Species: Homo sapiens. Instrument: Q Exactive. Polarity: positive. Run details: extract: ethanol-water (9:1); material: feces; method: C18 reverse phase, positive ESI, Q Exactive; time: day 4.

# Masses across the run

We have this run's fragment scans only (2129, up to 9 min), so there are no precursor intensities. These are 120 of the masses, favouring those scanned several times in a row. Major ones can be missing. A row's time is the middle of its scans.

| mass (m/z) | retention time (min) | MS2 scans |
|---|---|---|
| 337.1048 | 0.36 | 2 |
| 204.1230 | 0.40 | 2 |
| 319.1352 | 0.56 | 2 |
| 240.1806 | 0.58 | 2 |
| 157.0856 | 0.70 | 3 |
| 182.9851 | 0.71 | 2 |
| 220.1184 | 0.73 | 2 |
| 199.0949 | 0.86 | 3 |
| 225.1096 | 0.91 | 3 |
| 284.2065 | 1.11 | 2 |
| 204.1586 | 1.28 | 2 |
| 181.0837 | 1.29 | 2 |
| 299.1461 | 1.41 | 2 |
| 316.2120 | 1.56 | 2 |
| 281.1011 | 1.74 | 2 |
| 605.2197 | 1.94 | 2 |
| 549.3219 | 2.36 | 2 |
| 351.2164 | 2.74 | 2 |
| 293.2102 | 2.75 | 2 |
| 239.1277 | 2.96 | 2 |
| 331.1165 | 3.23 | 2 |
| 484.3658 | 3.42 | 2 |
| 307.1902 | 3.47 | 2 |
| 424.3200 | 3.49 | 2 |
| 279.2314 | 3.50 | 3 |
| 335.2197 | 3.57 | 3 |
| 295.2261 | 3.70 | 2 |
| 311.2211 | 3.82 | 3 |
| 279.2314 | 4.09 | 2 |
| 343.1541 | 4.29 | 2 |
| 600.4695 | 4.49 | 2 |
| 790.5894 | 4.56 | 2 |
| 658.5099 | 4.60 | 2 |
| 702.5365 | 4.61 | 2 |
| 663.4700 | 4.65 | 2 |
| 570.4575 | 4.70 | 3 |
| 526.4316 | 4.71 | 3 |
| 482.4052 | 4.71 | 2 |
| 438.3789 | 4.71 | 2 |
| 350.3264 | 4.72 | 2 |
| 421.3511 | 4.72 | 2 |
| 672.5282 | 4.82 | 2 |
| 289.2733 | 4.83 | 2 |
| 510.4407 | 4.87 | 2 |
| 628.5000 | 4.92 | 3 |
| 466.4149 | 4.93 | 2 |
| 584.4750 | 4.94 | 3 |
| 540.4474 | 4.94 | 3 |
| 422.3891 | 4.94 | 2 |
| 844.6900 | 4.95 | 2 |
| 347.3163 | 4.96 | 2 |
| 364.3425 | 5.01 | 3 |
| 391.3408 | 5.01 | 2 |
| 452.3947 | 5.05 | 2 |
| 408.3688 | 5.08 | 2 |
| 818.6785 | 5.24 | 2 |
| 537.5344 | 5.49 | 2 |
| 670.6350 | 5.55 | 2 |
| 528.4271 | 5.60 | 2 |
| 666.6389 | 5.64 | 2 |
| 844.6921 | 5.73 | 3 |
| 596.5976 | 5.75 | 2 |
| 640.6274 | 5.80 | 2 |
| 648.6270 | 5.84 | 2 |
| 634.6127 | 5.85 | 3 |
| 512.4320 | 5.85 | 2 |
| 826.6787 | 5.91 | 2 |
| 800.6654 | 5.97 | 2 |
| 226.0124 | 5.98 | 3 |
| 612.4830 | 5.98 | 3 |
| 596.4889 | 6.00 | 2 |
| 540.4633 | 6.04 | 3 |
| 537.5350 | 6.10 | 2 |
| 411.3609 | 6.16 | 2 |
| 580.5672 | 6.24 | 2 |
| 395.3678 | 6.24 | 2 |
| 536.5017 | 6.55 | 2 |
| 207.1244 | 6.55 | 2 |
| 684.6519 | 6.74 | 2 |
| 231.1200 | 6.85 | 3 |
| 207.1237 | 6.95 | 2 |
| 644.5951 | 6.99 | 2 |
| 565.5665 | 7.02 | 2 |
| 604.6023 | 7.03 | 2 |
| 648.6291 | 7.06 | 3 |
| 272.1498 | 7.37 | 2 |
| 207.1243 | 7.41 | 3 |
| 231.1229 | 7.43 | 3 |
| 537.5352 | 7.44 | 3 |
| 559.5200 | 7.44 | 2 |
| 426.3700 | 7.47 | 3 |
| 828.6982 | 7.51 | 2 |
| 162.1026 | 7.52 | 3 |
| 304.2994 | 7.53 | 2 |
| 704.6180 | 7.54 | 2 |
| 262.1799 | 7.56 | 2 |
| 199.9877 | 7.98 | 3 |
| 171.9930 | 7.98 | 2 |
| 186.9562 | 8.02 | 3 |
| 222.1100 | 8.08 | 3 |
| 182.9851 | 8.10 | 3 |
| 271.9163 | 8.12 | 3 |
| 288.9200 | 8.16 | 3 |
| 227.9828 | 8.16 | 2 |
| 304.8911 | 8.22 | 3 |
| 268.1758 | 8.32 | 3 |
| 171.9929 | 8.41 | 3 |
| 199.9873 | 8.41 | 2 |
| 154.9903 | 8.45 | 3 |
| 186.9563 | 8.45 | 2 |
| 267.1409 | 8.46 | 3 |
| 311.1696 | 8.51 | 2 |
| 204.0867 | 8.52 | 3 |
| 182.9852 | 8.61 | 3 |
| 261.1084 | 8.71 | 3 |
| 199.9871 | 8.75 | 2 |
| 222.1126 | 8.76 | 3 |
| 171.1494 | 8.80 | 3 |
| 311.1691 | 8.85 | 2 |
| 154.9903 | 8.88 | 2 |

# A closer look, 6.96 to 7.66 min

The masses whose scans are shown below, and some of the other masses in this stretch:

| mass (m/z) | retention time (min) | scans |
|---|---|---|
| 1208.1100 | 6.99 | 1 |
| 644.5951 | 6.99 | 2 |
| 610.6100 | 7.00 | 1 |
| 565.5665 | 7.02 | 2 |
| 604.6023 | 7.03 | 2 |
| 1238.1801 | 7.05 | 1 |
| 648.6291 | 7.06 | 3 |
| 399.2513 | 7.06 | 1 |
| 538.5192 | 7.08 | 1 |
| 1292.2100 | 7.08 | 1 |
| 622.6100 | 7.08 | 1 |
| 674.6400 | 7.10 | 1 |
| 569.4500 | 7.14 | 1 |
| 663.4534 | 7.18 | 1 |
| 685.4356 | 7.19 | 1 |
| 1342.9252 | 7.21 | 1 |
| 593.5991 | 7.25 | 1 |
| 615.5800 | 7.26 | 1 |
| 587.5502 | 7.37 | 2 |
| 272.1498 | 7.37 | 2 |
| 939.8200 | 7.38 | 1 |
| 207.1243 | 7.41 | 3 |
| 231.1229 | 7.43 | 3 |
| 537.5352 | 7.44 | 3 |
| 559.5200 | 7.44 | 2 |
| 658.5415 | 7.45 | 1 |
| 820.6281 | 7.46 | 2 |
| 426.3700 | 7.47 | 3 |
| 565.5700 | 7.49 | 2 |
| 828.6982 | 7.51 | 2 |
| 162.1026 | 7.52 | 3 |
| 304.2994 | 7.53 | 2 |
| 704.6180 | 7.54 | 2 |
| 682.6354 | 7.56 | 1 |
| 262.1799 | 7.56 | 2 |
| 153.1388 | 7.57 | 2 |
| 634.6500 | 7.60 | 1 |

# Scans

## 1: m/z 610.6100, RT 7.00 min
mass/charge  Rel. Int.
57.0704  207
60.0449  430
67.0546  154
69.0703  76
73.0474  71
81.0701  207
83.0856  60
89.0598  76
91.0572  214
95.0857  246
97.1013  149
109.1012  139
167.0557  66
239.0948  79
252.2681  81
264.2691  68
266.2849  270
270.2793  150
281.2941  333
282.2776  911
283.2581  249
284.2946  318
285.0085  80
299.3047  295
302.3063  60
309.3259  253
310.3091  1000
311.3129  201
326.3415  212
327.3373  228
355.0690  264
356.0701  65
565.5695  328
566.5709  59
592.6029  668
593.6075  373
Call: C39H80NO3+; most likely C39H79NO3 as [M+H]+. No structure assigned. Likely class: Sphingolipids.

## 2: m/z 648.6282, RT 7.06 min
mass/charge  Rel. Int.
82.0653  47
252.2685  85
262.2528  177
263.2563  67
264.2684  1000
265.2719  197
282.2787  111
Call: The fragments point to ceramide: Cer 18:1;O2/24:1, C42H81NO3, [M+H]+. Double-bond positions are not determined.

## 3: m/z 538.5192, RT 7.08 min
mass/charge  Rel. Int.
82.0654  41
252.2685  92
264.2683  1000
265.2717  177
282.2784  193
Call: ceramide; Cer 18:1;O2/16:0; C34H67NO3; [M+H]+.

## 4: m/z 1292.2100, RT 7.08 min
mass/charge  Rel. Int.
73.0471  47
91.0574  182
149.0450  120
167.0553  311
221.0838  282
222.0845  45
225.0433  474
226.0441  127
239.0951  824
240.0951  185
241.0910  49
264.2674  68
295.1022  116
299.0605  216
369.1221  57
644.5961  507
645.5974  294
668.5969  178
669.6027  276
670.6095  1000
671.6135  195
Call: Best ion formula, uncertain: C84H159N2O6+. Another ion of the same compound would help confirm this. Some main peaks are unassigned, so the spectrum may be mixed.

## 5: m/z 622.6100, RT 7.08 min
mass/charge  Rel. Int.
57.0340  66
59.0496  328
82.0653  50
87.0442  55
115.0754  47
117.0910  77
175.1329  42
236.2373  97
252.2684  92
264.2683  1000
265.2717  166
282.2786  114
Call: ceramide; Cer 18:1;O2/22:0; C40H79NO3; [M+H]+.

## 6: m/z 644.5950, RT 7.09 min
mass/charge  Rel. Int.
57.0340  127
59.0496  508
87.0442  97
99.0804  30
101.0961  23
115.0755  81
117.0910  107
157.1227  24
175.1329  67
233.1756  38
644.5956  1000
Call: Lipid Cer 40:1;O2 (C40H79NO3, [M+Na]+); chains and positions are not fixed. Another ion of the same compound would help confirm this.

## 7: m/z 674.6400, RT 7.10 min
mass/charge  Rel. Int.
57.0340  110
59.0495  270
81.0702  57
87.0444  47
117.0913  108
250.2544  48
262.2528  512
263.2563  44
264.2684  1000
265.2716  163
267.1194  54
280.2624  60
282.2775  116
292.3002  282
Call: Tentatively the lipid Cer 44:3;O2 (C44H83NO3, [M+H]+).

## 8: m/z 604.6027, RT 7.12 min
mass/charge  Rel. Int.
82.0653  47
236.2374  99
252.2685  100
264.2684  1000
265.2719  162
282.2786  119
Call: Comes out with scan 5, and the two masses fit one molecule, C40H79NO3, as [M+H]+ there and [M+H-H2O]+ here. Level 3: Cer 18:1;O2/22:0 | C40H79NO3 | [M+H-H2O]+. Double-bond positions are not determined.

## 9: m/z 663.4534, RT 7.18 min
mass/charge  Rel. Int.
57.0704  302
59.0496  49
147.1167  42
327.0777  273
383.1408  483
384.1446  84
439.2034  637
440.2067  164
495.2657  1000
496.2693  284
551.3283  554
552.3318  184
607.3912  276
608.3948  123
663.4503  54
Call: [M+H]+ of Tris(2,4-di-tert-butylphenyl)phosphate (C42H63O4P); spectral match. c1(OP(=O)(Oc2ccc(C(C)(C)C)cc2C(C)(C)C)Oc2ccc(C(C)(C)C)cc2C(C)(C)C)ccc(C(C)(C)C)cc1C(C)(C)C. Belongs to Organic phosphoric acids and derivatives.

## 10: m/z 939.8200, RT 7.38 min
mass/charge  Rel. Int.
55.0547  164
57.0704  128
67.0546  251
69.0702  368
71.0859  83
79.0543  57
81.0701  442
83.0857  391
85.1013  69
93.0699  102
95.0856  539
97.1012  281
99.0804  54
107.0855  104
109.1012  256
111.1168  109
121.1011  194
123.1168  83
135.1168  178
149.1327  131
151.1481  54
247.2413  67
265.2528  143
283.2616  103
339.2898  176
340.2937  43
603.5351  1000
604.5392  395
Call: By mass alone: 97.1012 C7H13+, 95.0856 C7H11+, 83.0857 C6H11+, 81.0701 C6H9+, 69.0702 C5H9+. Formula: undetermined. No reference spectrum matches.

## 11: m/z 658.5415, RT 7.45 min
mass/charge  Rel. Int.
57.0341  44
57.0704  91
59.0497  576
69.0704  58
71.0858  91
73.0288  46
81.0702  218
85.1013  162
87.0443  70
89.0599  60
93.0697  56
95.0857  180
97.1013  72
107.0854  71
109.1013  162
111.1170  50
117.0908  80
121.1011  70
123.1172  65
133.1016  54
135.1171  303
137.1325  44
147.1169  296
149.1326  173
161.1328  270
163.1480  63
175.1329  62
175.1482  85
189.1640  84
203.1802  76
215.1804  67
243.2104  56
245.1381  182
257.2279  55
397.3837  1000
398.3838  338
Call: Best ion formula, uncertain: C41H72NO5+.

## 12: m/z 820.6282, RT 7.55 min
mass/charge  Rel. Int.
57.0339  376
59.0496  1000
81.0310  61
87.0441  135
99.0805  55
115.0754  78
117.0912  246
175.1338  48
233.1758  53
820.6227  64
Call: Tentatively the lipid HexCer 40:2;O3 (C46H87NO9, [M+Na]+). Another ion of the same compound would help confirm this.

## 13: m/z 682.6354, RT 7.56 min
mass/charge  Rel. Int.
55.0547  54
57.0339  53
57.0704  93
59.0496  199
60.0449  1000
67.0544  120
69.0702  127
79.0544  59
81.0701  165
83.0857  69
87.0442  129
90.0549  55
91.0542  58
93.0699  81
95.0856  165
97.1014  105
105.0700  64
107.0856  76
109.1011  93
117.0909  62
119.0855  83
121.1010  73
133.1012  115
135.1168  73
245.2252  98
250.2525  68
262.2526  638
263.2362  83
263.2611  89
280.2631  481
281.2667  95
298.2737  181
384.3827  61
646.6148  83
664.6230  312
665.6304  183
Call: Ion formula C42H84NO5+; adduct and structure open.

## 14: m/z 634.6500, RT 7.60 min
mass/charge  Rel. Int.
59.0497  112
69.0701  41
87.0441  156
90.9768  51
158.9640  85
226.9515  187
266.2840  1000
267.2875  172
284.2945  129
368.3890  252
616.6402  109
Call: Ion formula C42H84NO2+; adduct and structure open.

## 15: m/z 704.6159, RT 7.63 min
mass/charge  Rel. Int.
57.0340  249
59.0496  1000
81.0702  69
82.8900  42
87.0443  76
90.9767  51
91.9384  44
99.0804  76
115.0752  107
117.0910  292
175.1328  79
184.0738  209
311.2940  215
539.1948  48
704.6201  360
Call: Likely the lipid Cer 42:1;O4 (C42H83NO5, [M+Na]+). Another ion of the same compound would help confirm this.

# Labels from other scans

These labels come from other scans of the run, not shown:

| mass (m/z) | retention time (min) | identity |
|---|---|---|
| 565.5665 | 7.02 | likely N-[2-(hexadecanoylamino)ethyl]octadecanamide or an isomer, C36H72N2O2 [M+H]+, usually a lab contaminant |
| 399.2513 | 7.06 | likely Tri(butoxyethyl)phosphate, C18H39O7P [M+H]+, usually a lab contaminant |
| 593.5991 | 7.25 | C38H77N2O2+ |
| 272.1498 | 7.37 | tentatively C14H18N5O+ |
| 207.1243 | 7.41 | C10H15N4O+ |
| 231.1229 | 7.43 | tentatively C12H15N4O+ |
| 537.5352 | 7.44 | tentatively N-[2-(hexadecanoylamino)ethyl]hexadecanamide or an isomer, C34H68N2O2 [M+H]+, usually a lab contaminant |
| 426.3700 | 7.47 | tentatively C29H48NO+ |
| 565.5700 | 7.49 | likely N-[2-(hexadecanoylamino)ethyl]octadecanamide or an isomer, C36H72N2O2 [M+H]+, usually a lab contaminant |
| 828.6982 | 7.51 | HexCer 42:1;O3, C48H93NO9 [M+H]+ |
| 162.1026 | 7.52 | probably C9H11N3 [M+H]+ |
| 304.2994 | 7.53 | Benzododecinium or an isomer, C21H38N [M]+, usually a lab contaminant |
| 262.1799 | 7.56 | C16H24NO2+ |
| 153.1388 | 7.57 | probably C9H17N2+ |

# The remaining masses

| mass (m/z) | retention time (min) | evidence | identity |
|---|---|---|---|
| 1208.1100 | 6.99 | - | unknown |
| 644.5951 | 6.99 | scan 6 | likely Cer 40:1;O2, C40H79NO3 [M+Na]+ |
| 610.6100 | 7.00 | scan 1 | probably C39H79NO3 [M+H]+ |
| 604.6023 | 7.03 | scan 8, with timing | probably [M+H-H2O]+ of the molecule that gives 622.6100 (Cer 18:1;O2/22:0) |
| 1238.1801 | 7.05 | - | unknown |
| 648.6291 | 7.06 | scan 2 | Cer 18:1;O2/24:1, C42H81NO3 [M+H]+ |
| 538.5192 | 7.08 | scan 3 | Cer 18:1;O2/16:0, C34H67NO3 [M+H]+ |
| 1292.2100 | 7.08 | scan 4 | tentatively C84H159N2O6+ (the spectrum may be mixed) |
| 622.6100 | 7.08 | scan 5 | Cer 18:1;O2/22:0, C40H79NO3 [M+H]+ |
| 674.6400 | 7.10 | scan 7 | tentatively Cer 44:3;O2, C44H83NO3 [M+H]+ |
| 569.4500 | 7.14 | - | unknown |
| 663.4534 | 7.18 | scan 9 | putatively Tris(2,4-di-tert-butylphenyl)phosphate, C42H63O4P [M+H]+, usually a lab contaminant |
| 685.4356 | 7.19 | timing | probably [M+Na]+ of the molecule that gives 663.4534 (putatively Tris(2,4-di-tert-butylphenyl)phosphate), usually a lab contaminant |
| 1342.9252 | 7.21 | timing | probably [2M+NH4]+ of the molecule that gives 663.4534 (putatively Tris(2,4-di-tert-butylphenyl)phosphate), usually a lab contaminant |
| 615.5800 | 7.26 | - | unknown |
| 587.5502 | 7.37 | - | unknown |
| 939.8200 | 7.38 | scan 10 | unknown |
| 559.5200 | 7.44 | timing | probably [M+Na]+ of the molecule that gives 537.5352 (tentatively N-[2-(hexadecanoylamino)ethyl]hexadecanamide or an isomer), usually a lab contaminant |
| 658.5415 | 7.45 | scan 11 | tentatively C41H72NO5+ |
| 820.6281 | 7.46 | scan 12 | tentatively HexCer 40:2;O3, C46H87NO9 [M+Na]+ |
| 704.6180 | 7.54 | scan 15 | likely Cer 42:1;O4, C42H83NO5 [M+Na]+ |
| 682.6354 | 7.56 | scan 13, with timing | probably [M+H]+ of the molecule that gives 704.6180 (likely Cer 42:1;O4) |
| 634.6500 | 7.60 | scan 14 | C42H84NO2+ |

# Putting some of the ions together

- At 7.08 min, 2 masses probably come from one molecule, Cer 18:1;O2/22:0 (C40H79NO3): 622.6100 [M+H]+ and 604.6023 [M+H-H2O]+.
- At 7.18 min, 3 masses probably come from one molecule, putatively Tris(2,4-di-tert-butylphenyl)phosphate (C42H63O4P), usually a lab contaminant: 663.4534 [M+H]+, 685.4356 [M+Na]+ and 1342.9252 [2M+NH4]+.
- At 7.44 min, 2 masses probably come from one molecule, tentatively N-[2-(hexadecanoylamino)ethyl]hexadecanamide or an isomer (C34H68N2O2), usually a lab contaminant: 537.5352 [M+H]+ and 559.5200 [M+Na]+.
- At 7.54 min, 2 masses probably come from one molecule, likely Cer 42:1;O4 (C42H83NO5): 704.6180 [M+Na]+ and 682.6354 [M+H]+.